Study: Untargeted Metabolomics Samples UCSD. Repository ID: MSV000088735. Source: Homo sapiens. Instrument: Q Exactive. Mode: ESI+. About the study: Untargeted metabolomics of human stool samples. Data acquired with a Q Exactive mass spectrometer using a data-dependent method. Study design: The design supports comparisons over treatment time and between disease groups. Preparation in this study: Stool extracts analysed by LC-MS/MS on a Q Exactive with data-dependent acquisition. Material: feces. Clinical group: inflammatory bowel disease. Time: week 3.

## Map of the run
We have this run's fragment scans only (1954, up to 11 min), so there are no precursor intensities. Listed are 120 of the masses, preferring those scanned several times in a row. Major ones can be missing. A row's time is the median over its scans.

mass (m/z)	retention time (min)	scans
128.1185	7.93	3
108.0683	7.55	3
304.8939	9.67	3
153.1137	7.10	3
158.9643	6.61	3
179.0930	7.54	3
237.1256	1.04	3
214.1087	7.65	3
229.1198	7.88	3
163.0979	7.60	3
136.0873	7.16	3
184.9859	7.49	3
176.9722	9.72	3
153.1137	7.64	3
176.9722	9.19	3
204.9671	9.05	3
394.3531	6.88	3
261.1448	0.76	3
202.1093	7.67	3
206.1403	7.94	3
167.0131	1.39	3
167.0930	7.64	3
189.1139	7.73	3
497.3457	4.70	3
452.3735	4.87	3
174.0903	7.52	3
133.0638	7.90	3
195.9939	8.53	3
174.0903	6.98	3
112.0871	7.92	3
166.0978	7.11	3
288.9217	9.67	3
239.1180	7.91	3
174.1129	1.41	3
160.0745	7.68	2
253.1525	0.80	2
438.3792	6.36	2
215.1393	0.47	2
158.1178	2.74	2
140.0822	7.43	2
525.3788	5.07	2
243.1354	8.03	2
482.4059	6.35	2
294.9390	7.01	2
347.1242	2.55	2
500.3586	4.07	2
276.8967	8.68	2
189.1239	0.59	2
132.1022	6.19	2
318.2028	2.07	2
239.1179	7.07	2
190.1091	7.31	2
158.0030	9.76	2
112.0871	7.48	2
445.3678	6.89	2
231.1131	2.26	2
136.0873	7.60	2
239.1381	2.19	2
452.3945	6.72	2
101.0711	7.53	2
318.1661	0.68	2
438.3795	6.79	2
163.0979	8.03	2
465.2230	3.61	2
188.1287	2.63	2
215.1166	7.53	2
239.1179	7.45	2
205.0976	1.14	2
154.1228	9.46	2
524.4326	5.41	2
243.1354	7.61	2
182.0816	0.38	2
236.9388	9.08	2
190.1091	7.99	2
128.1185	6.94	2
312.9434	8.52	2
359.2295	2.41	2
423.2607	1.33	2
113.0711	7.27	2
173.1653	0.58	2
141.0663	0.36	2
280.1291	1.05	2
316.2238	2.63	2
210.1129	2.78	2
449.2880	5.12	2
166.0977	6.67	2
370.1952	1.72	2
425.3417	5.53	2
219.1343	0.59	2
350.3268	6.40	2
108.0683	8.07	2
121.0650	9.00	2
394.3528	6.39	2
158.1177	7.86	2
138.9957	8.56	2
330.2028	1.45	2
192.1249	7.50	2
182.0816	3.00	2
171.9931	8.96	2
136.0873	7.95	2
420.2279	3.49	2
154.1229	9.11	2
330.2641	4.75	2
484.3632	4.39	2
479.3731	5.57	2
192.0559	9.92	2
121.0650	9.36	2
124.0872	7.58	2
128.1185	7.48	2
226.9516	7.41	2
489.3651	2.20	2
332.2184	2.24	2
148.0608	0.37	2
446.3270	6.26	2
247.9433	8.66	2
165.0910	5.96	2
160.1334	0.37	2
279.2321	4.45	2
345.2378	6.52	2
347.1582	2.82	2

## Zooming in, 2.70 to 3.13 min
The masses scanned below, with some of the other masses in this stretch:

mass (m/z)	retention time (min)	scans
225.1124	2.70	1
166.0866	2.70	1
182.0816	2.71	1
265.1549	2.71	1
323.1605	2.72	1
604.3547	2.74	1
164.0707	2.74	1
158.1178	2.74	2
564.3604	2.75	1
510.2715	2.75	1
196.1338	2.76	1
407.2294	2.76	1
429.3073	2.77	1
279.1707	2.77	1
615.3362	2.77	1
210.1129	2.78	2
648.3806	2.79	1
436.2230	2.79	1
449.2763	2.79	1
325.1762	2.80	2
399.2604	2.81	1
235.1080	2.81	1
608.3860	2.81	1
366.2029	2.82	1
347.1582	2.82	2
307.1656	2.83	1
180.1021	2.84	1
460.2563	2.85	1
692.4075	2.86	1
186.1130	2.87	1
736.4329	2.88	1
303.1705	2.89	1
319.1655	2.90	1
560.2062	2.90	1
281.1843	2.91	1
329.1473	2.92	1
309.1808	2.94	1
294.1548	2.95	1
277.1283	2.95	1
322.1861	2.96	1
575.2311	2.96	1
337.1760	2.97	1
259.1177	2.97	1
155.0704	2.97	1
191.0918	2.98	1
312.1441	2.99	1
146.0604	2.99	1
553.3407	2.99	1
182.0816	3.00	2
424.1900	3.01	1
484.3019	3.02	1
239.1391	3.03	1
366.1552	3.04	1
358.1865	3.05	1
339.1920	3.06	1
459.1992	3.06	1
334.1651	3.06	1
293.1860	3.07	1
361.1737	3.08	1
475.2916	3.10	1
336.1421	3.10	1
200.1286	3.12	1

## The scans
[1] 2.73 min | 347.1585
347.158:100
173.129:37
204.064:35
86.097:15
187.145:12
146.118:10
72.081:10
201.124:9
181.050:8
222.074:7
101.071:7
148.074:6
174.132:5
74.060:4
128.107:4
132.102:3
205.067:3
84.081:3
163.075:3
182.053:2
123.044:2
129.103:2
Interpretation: Best ion formula, uncertain: C16H24N2NaO5+. This ion alone may not settle the call. Estimated probability 0.71.
Peaks: m/z 72.081 C4H10N+; m/z 74.060 C3H8NO+; m/z 84.081 C5H10N+; m/z 86.097 C5H12N+; m/z 101.071 C4H9N2O+; m/z 123.044 C7H7O2+; m/z 128.107 C7H14NO+; m/z 129.103 C6H13N2O+; m/z 132.102 C6H14NO2+; m/z 146.118 C7H16NO2+; m/z 148.074 C7H11NNaO+; m/z 163.075 C10H11O2+; m/z 173.129 C8H17N2O2+; m/z 181.050 C9H9O4+; m/z 187.145 C9H19N2O2+; m/z 201.124 C9H17N2O3+; m/z 204.064 C9H11NNaO3+; m/z 222.074 C9H13NNaO4+; m/z 347.158 C16H24N2NaO5+ (precursor)

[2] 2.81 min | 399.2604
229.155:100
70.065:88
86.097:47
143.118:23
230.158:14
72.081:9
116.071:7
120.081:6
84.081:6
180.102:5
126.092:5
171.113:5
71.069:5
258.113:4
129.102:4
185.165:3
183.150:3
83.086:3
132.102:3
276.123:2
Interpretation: Likely formula C19H34N4O5 ([M+H]+, ion C19H35N4O5+). Estimated probability 0.97. Class: Polypeptides.
Peaks: m/z 70.065 C4H8N+; m/z 72.081 C4H10N+; m/z 84.081 C5H10N+; m/z 86.097 C5H12N+; m/z 116.071 C5H10NO2+; m/z 120.081 C8H10N+; m/z 126.092 C7H12NO+; m/z 143.118 C7H15N2O+; m/z 171.113 C8H15N2O2+; m/z 180.102 C10H14NO2+; m/z 229.155 C11H21N2O3+
Candidates for C19H34N4O5 [M+H]+, with the chance of each: CCC(C)C(NC(=O)CN)C(=O)NC(C(=O)N1CCCC1C(=O)O)C(C)CC (in silico) 0.07; CCC(C)C(NC(=O)CN)C(=O)NC(CC(C)C)C(=O)N1CCCC1C(=O)O (in silico) 0.06; other 0.87

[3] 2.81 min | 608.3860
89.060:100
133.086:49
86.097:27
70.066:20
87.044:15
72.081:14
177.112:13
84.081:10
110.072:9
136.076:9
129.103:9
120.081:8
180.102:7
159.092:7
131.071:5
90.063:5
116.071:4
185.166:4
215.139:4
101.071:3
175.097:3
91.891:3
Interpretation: Best ion formula, uncertain: C26H58NO14+. Estimated probability 0.78.
Peaks: m/z 87.044 C4H7O2+; m/z 89.060 C4H9O2+; m/z 131.071 C6H11O3+; m/z 133.086 C6H13O3+; m/z 177.112 C8H17O4+; m/z 180.102 C10H14NO2+

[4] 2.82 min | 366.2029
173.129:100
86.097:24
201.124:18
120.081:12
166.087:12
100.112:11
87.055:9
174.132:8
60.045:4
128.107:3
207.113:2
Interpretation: Tentatively Ser-Leu-Phe, CC(C)CC(NC(=O)C(N)CO)C(=O)NC(Cc1ccccc1)C(=O)O or a related isomer (C18H27N3O5, [M+H]+). Estimated probability 0.53. Class: Polypeptides.
Peaks: m/z 60.045 C2H6NO+; m/z 86.097 C5H12N+; m/z 87.055 C3H7N2O+; m/z 100.112 C6H14N+; m/z 120.081 C8H10N+; m/z 166.087 C9H12NO2+; m/z 173.129 C8H17N2O2+; m/z 201.124 C9H17N2O3+
Candidates for C18H27N3O5 [M+H]+, with the chance of each: Ser-Leu-Phe, CC(C)CC(NC(=O)C(N)CO)C(=O)NC(Cc1ccccc1)C(=O)O 0.26; Ser-Ile-Phe, CCC(C)C(NC(=O)C(N)CO)C(=O)NC(Cc1ccccc1)C(=O)O 0.07; other 0.67

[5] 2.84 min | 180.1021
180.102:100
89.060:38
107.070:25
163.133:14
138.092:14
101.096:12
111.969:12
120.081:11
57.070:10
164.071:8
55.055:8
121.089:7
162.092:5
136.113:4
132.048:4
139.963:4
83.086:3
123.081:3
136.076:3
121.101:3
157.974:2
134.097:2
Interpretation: Likely formula C10H13NO2 ([M+H]+, ion C10H14NO2+). Estimated probability 0.78.
Peaks: m/z 55.055 C4H7+; m/z 57.070 C4H9+; m/z 83.086 C6H11+; m/z 120.081 C8H10N+; m/z 121.089 C8H11N+•; m/z 121.101 C9H13+; m/z 123.081 C8H11O+; m/z 134.097 C9H12N+; m/z 136.076 C8H10NO+; m/z 136.113 C9H14N+; m/z 138.092 C8H12NO+; m/z 162.092 C10H12NO+; m/z 164.071 C9H10NO2+; m/z 180.102 C10H14NO2+ (precursor)

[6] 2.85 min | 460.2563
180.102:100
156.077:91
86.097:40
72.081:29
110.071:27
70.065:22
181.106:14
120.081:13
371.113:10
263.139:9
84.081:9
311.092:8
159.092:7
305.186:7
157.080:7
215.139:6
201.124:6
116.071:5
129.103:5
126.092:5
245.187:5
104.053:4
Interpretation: By mass alone: 159.092 C10H11N2+, 156.077 C6H10N3O2+, 120.081 C8H10N+, 116.071 C5H10NO2+, 110.071 C5H8N3+, 86.097 C5H12N+, 84.081 C5H10N+, 72.081 C4H10N+, 70.065 C4H8N+. Commonly read as 110.071 (histidine immonium), 86.097 (leucine or isoleucine immonium), 70.065 (proline immonium), though other structures fit. Ranked ion formulas (unconfirmed): C23H34N5O5+, score 0.10. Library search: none.

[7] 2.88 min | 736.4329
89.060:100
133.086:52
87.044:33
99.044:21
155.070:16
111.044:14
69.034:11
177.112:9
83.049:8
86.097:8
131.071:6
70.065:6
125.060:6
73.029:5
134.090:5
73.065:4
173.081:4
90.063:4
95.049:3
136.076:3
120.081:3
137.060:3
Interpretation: Likely formula C32H62O17 ([M+NH4]+, ion C32H66NO17+). Estimated probability 0.87.
Peaks: m/z 69.034 C4H5O+; m/z 73.029 C3H5O2+; m/z 73.065 C4H9O+; m/z 83.049 C5H7O+; m/z 87.044 C4H7O2+; m/z 89.060 C4H9O2+; m/z 99.044 C5H7O2+; m/z 111.044 C6H7O2+; m/z 125.060 C7H9O2+; m/z 131.071 C6H11O3+; m/z 133.086 C6H13O3+; m/z 155.070 C8H11O3+; m/z 173.081 C8H13O4+; m/z 177.112 C8H17O4+
Candidates for C32H62O17 [M+NH4]+, with the chance of each: OCCOCCOCCOCCOCCOCCOCCOC1COC2C(OCCOCCOCCOCCOCCOCCO)COC12 (in silico) 0.12; other 0.88

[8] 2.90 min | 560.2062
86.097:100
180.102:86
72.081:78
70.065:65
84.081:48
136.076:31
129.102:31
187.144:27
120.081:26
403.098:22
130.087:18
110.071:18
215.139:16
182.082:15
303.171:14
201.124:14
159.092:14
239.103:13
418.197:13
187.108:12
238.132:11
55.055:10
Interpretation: By mass alone: 159.092 C10H11N2+, 136.076 C8H10NO+, 130.087 C6H12NO2+, 129.102 C6H13N2O+, 120.081 C8H10N+, 110.071 C5H8N3+, 86.097 C5H12N+, 84.081 C5H10N+, 72.081 C4H10N+, 70.065 C4H8N+, 55.055 C4H7+. Commonly read as 136.076 (tyrosine immonium), 120.081 (phenylalanine immonium), 110.071 (histidine immonium), though other structures fit. Ranked ion formulas (unconfirmed): C27H34N3O8S+, score 0.26. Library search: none.

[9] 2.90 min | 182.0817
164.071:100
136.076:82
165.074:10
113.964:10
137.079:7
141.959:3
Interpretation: Likely formula C9H11NO3 ([M+H]+, ion C9H12NO3+). Estimated probability 0.90.
Peaks: m/z 136.076 C8H10NO+; m/z 164.071 C9H10NO2+

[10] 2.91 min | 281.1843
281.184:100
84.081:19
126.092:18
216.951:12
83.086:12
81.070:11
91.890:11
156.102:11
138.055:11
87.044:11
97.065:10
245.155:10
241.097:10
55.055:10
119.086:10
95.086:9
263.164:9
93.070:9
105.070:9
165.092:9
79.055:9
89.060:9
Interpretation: Best ion formula, uncertain: C13H26N2NaO3+. This ion alone may not settle the call. Estimated probability 0.56.
Peaks: m/z 55.055 C4H7+; m/z 79.055 C6H7+; m/z 81.070 C6H9+; m/z 83.086 C6H11+; m/z 84.081 C5H10N+; m/z 87.044 C4H7O2+; m/z 93.070 C7H9+; m/z 95.086 C7H11+; m/z 97.065 C6H9O+; m/z 105.070 C8H9+; m/z 119.086 C9H11+; m/z 126.092 C7H12NO+; m/z 138.055 C7H8NO2+; m/z 156.102 C8H14NO2+; m/z 165.092 C10H13O2+; m/z 281.184 C13H26N2NaO3+ (precursor)

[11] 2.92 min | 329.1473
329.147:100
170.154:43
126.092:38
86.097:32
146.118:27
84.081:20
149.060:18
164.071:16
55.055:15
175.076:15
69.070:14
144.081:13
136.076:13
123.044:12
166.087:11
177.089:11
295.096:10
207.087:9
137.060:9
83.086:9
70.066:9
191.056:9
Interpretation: Best ion formula, uncertain: C16H22N2NaO4+. This scan alone may not settle the call. Estimated probability 0.83.
Peaks: m/z 55.055 C4H7+; m/z 69.070 C5H9+; m/z 70.066 C4H8N+; m/z 83.086 C6H11+; m/z 84.081 C5H10N+; m/z 86.097 C5H12N+; m/z 123.044 C7H7O2+; m/z 126.092 C7H12NO+; m/z 136.076 C8H10NO+; m/z 137.060 C8H9O2+; m/z 144.081 C10H10N+; m/z 146.118 C7H16NO2+; m/z 149.060 C9H9O2+; m/z 164.071 C9H10NO2+; m/z 166.087 C9H12NO2+; m/z 170.154 C10H20NO+; m/z 175.076 C11H11O2+; m/z 177.089 C9H14NaO2+; m/z 191.056 C8H10NNaO3+•; m/z 329.147 C16H22N2NaO4+ (precursor)

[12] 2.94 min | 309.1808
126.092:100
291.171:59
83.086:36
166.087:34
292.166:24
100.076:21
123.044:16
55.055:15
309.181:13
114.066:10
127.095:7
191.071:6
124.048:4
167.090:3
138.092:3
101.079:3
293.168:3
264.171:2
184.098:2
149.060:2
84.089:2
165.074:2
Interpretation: Best ion formula, uncertain: C16H25N2O4+. The call may need more than this one scan. Estimated probability 0.51.
Peaks: m/z 55.055 C4H7+; m/z 83.086 C6H11+; m/z 100.076 C5H10NO+; m/z 123.044 C7H7O2+; m/z 126.092 C7H12NO+; m/z 166.087 C9H12NO2+; m/z 191.071 C11H11O3+; m/z 291.171 C16H23N2O3+; m/z 309.181 C16H25N2O4+ (precursor)

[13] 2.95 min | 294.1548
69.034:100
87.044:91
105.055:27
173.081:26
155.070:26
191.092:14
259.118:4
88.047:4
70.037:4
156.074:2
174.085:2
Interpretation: Likely 3R-[3R-(3R-Hydroxybutyryloxy)-butyryloxy)buteric acid, CC(O)CC(=O)OC(C)CC(=O)OC(C)CC(=O)O (C12H20O7, [M+NH4]+). Estimated probability 0.71.
Peaks: m/z 69.034 C4H5O+; m/z 87.044 C4H7O2+; m/z 105.055 C4H9O3+; m/z 155.070 C8H11O3+; m/z 173.081 C8H13O4+; m/z 191.092 C8H15O5+; m/z 259.118 C12H19O6+
Candidates for C12H20O7 [M+NH4]+, with the chance of each: 3R-[3R-(3R-Hydroxybutyryloxy)-butyryloxy)buteric acid, CC(O)CC(=O)OC(C)CC(=O)OC(C)CC(=O)O 0.71; 2-[3-(4-hydroxybutanoyloxy)butanoyloxy]butanoic acid, CCC(OC(=O)CC(C)OC(=O)CCCO)C(=O)O 0.04; other 0.25

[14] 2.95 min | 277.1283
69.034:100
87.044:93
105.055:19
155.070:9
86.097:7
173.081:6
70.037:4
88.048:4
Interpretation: Comes out with scan 13, and the two masses fit one molecule, C12H20O7, as [M+NH4]+ there and [M+H]+ here. Likely 3R-[3R-(3R-Hydroxybutyryloxy)-butyryloxy)buteric acid, CC(O)CC(=O)OC(C)CC(=O)OC(C)CC(=O)O (C12H20O7, [M+H]+). Estimated probability 0.76. Class: Carboxylic acids and derivatives.
Peaks: m/z 69.034 C4H5O+; m/z 87.044 C4H7O2+; m/z 105.055 C4H9O3+; m/z 155.070 C8H11O3+; m/z 173.081 C8H13O4+
Candidates for C12H20O7 [M+H]+, with the chance of each: 3R-[3R-(3R-Hydroxybutyryloxy)-butyryloxy)buteric acid, CC(O)CC(=O)OC(C)CC(=O)OC(C)CC(=O)O 0.76; other 0.24

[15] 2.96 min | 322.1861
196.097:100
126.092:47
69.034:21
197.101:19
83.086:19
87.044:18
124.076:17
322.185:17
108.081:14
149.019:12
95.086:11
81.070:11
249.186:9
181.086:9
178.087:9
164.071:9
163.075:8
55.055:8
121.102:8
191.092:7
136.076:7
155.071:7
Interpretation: Best ion formula, uncertain: C14H28NO7+. The call may need more than this one scan. Estimated probability 0.53.
Peaks: m/z 55.055 C4H7+; m/z 69.034 C4H5O+; m/z 81.070 C6H9+; m/z 83.086 C6H11+; m/z 87.044 C4H7O2+; m/z 95.086 C7H11+; m/z 121.102 C9H13+; m/z 155.071 C8H11O3+; m/z 163.075 C10H11O2+; m/z 164.071 C9H10NO2+; m/z 191.092 C8H15O5+; m/z 322.185 C14H28NO7+ (precursor)

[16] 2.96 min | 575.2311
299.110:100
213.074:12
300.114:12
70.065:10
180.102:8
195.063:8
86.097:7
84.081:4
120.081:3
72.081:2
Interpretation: Appears at about the same time as scan 13, and the two masses fit one molecule, C12H20O7, as [M+NH4]+ there and [2M+Na]+ here. From this scan alone: By mass alone: 86.097 C5H12N+, 70.065 C4H8N+. Formula: undetermined. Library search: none.

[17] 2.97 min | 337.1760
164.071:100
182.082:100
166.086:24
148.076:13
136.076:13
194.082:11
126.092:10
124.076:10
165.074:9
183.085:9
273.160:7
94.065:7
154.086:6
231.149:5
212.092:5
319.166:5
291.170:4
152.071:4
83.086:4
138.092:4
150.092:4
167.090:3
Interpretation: Likely formula C17H24N2O5 ([M+H]+, ion C17H25N2O5+). Estimated probability 0.81.
Peaks: m/z 94.065 C6H8N+; m/z 124.076 C7H10NO+; m/z 126.092 C7H12NO+; m/z 136.076 C8H10NO+; m/z 148.076 C9H10NO+; m/z 152.071 C8H10NO2+; m/z 154.086 C8H12NO2+; m/z 164.071 C9H10NO2+; m/z 166.086 C9H12NO2+; m/z 182.082 C9H12NO3+; m/z 194.082 C10H12NO3+; m/z 212.092 C10H14NO4+; m/z 231.149 C14H19N2O+; m/z 273.160 C16H21N2O2+; m/z 291.170 C16H23N2O3+; m/z 319.166 C17H23N2O4+

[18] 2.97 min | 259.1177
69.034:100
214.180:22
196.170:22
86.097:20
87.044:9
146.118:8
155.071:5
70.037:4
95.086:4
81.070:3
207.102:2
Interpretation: By mass alone: 87.044 C4H7O2+, 86.097 C5H12N+, 69.034 C4H5O+. Commonly read as 86.097 (leucine or isoleucine immonium), though other structures fit. Formula: undetermined. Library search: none.

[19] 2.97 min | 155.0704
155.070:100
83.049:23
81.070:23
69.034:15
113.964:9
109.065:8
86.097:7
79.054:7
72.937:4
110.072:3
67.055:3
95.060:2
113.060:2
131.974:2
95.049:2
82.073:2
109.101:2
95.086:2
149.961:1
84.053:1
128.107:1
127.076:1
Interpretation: Losses from the precursor: CH2O2 to 109.065, C2H2O3 to 81.070. By mass alone: 113.060 C6H9O2+, 110.072 C5H8N3+, 109.065 C7H9O+, 95.086 C7H11+, 95.060 C5H7N2+, 95.049 C6H7O+, 83.049 C5H7O+, 81.070 C6H9+, 79.054 C6H7+, 69.034 C4H5O+, 67.055 C5H7+. Formula: undetermined. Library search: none.

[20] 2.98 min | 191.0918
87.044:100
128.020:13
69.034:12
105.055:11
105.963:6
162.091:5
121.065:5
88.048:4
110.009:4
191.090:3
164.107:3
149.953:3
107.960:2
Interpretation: Best ion formula, uncertain: C8H15O5+. The call may need more than this one scan. Estimated probability 0.83.
Peaks: m/z 69.034 C4H5O+; m/z 87.044 C4H7O2+; m/z 105.055 C4H9O3+; m/z 191.090 C8H15O5+ (precursor)
Candidates for C8H14O5 [M+H]+, with the chance of each: CC(O)CC(=O)OC(C)CC(=O)O 0.19; other 0.81

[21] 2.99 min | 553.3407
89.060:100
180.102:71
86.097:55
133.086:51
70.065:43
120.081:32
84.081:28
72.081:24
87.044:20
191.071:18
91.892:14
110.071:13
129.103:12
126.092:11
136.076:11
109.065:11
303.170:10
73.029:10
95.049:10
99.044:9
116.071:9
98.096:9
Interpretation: By mass alone: 136.076 C8H10NO+, 133.086 C6H13O3+, 129.103 C6H13N2O+, 126.092 C7H12NO+, 120.081 C8H10N+, 116.071 C5H10NO2+, 110.071 C5H8N3+, 109.065 C7H9O+, 99.044 C5H7O2+, 98.096 C6H12N+, 95.049 C6H7O+, 89.060 C4H9O2+, 87.044 C4H7O2+, 86.097 C5H12N+, 84.081 C5H10N+, 73.029 C3H5O2+, 72.081 C4H10N+, 70.065 C4H8N+. Commonly read as 133.086 (polyethylene glycol unit), 120.081 (phenylalanine immonium), 89.060 (polyethylene glycol unit), though other structures fit. Formula: undetermined. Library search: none.

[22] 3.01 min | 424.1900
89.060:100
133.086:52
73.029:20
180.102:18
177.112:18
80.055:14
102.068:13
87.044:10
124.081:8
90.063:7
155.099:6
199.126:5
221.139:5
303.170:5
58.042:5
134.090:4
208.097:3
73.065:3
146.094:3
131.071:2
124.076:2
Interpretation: By mass alone: 133.086 C6H13O3+, 89.060 C4H9O2+, 87.044 C4H7O2+, 73.029 C3H5O2+. Commonly read as 133.086 (polyethylene glycol unit), 89.060 (polyethylene glycol unit), though other structures fit. Ranked ion formulas (unconfirmed): C20H30N3O5S+, score 0.13. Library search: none.

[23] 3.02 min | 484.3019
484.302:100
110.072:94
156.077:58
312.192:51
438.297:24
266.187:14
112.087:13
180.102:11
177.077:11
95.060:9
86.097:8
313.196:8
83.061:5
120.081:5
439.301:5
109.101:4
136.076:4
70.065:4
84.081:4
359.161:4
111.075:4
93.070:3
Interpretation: Best ion formula, uncertain: C24H42N3O7+. Estimated probability 0.54.
Peaks: m/z 70.065 C4H8N+; m/z 83.061 C4H7N2+; m/z 84.081 C5H10N+; m/z 86.097 C5H12N+; m/z 95.060 C5H7N2+; m/z 109.101 C8H13+; m/z 110.072 C5H8N3+; m/z 112.087 C5H10N3+; m/z 120.081 C8H10N+; m/z 136.076 C8H10NO+; m/z 156.077 C6H10N3O2+; m/z 180.102 C10H14NO2+; m/z 266.187 C14H24N3O2+; m/z 312.192 C15H26N3O4+; m/z 438.297 C23H40N3O5+; m/z 484.302 C24H42N3O7+ (precursor)

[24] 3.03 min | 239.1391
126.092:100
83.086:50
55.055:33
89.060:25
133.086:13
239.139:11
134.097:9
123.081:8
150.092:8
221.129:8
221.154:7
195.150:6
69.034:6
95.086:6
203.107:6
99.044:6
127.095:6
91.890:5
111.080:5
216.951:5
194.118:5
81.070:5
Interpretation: The ion is C12H19N2O3+. Estimated probability 0.99.
Peaks: m/z 55.055 C4H7+; m/z 69.034 C4H5O+; m/z 81.070 C6H9+; m/z 83.086 C6H11+; m/z 95.086 C7H11+; m/z 99.044 C5H7O2+; m/z 111.080 C7H11O+; m/z 123.081 C8H11O+; m/z 126.092 C7H12NO+; m/z 134.097 C9H12N+; m/z 150.092 C9H12NO+; m/z 194.118 C11H16NO2+; m/z 195.150 C11H19N2O+; m/z 221.129 C12H17N2O2+; m/z 239.139 C12H19N2O3+ (precursor)

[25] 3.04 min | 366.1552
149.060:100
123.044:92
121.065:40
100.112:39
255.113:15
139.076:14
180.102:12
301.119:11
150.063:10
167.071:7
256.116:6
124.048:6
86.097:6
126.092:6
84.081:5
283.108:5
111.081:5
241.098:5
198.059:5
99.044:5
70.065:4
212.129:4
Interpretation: The ion is C18H24NO7+. Estimated probability 0.98.
Peaks: m/z 99.044 C5H7O2+; m/z 111.081 C7H11O+; m/z 121.065 C8H9O+; m/z 123.044 C7H7O2+; m/z 139.076 C8H11O2+; m/z 149.060 C9H9O2+; m/z 167.071 C9H11O3+; m/z 180.102 C10H14NO2+; m/z 212.129 C11H18NO3+

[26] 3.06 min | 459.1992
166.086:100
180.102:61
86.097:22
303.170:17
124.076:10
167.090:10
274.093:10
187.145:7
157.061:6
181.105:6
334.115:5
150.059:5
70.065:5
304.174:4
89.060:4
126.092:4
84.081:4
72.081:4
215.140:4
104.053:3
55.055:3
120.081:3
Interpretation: Ranked ion formulas (unconfirmed): C21H27N6O6+, score 0.60. If right, neutral C21H26N6O6, [M+H]+. Under C21H27N6O6+: assigned ions: 334.115 C14H16N5O5+, 303.170 C17H23N2O3+, 274.093 C12H12N5O3+, 187.145 C9H19N2O2+, 180.102 C10H14NO2+, 166.086 C9H12NO2+, 157.061 C6H9N2O3+, 126.092 C7H12NO+, 124.076 C7H10NO+, 86.097 C5H12N+, 84.081 C5H10N+, 70.065 C4H8N+. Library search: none.

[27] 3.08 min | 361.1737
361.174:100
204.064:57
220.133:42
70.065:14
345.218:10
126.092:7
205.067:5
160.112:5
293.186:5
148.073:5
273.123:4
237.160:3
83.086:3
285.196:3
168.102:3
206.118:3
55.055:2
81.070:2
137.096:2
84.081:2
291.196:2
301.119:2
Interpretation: Best ion formula, uncertain: C17H26N2NaO5+. This ion alone may not settle the call. Estimated probability 0.65.
Peaks: m/z 55.055 C4H7+; m/z 70.065 C4H8N+; m/z 83.086 C6H11+; m/z 126.092 C7H12NO+; m/z 148.073 C7H11NNaO+; m/z 160.112 C11H14N+; m/z 168.102 C9H14NO2+; m/z 204.064 C9H11NNaO3+; m/z 206.118 C12H16NO2+; m/z 220.133 C13H18NO2+; m/z 237.160 C13H21N2O2+; m/z 273.123 C15H17N2O3+; m/z 293.186 C16H25N2O3+; m/z 361.174 C17H26N2NaO5+ (precursor)

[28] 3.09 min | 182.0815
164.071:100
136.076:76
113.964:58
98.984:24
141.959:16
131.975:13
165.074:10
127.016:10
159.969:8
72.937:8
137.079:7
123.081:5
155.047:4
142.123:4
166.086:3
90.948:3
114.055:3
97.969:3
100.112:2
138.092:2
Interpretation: Best ion formula, uncertain: C9H12NO3+. Estimated probability 0.68.
Peaks: m/z 123.081 C8H11O+; m/z 136.076 C8H10NO+; m/z 164.071 C9H10NO2+
Candidates for C9H11NO3 [M+H]+, with the chance of each: Tyrosine, NC(Cc1ccc(O)cc1)C(=O)O 0.12; other 0.88

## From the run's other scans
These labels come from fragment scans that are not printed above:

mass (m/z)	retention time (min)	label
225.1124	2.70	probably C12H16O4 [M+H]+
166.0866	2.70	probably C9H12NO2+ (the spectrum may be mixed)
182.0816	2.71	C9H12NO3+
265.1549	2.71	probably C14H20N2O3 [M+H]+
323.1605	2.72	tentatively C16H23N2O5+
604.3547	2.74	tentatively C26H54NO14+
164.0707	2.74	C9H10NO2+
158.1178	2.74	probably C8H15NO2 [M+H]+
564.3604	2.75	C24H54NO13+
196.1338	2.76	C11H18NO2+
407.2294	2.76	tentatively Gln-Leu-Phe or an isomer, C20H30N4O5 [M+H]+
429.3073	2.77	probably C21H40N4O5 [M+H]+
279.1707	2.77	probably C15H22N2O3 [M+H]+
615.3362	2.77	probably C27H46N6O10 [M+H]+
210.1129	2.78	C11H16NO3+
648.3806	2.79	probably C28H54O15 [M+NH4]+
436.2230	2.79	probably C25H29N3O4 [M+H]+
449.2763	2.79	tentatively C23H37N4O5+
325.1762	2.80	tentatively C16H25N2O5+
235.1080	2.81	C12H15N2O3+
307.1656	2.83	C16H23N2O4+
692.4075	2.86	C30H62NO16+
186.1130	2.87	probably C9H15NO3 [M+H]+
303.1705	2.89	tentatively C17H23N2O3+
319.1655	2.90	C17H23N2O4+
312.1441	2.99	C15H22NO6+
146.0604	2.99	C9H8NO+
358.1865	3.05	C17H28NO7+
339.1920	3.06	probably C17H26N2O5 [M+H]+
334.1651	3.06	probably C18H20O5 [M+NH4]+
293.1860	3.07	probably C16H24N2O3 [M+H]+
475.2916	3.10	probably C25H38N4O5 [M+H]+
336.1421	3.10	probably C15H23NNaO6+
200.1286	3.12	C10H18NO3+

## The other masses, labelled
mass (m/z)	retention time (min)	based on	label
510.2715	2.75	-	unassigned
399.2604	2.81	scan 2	probably C19H34N4O5 [M+H]+
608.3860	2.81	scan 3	tentatively C26H58NO14+
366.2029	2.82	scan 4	tentatively Ser-Leu-Phe or an isomer, C18H27N3O5 [M+H]+
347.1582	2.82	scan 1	tentatively C16H24N2NaO5+
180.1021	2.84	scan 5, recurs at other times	probably C10H13NO2 [M+H]+ (perhaps background, or a peak's tail)
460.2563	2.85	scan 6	unassigned
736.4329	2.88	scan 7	probably C32H62O17 [M+NH4]+
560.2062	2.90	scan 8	unassigned
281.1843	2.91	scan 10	tentatively C13H26N2NaO3+
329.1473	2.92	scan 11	tentatively C16H22N2NaO4+
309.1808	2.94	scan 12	tentatively C16H25N2O4+
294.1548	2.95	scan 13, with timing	probably [M+NH4]+ of the molecule that gives 277.1283 (C12H20O7)
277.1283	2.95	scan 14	likely 3R-[3R-(3R-Hydroxybutyryloxy)-butyryloxy)buteric acid, C12H20O7 [M+H]+
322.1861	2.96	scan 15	tentatively C14H28NO7+
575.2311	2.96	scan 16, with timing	probably [2M+Na]+ of the molecule that gives 277.1283 (C12H20O7)
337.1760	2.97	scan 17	probably C17H24N2O5 [M+H]+
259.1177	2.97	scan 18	unassigned
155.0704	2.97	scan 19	unassigned
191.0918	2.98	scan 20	tentatively C8H15O5+
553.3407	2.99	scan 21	unassigned
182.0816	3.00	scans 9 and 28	probably C9H11NO3 [M+H]+
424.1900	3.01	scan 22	unassigned
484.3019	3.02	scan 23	tentatively C24H42N3O7+
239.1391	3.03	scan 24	C12H19N2O3+
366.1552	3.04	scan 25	C18H24NO7+
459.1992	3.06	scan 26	unassigned
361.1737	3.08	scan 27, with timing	probably [M+Na]+ of the molecule that gives 339.1920 (C17H26N2O5)

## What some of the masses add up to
- At 2.95 min, 3 masses probably come from one molecule, likely 3R-[3R-(3R-Hydroxybutyryloxy)-butyryloxy)buteric acid (C12H20O7): 277.1283 [M+H]+, 294.1548 [M+NH4]+ and 575.2311 [2M+Na]+.
- At 3.06 min, 2 masses probably come from one molecule, C17H26N2O5: 339.1920 [M+H]+ and 361.1737 [M+Na]+.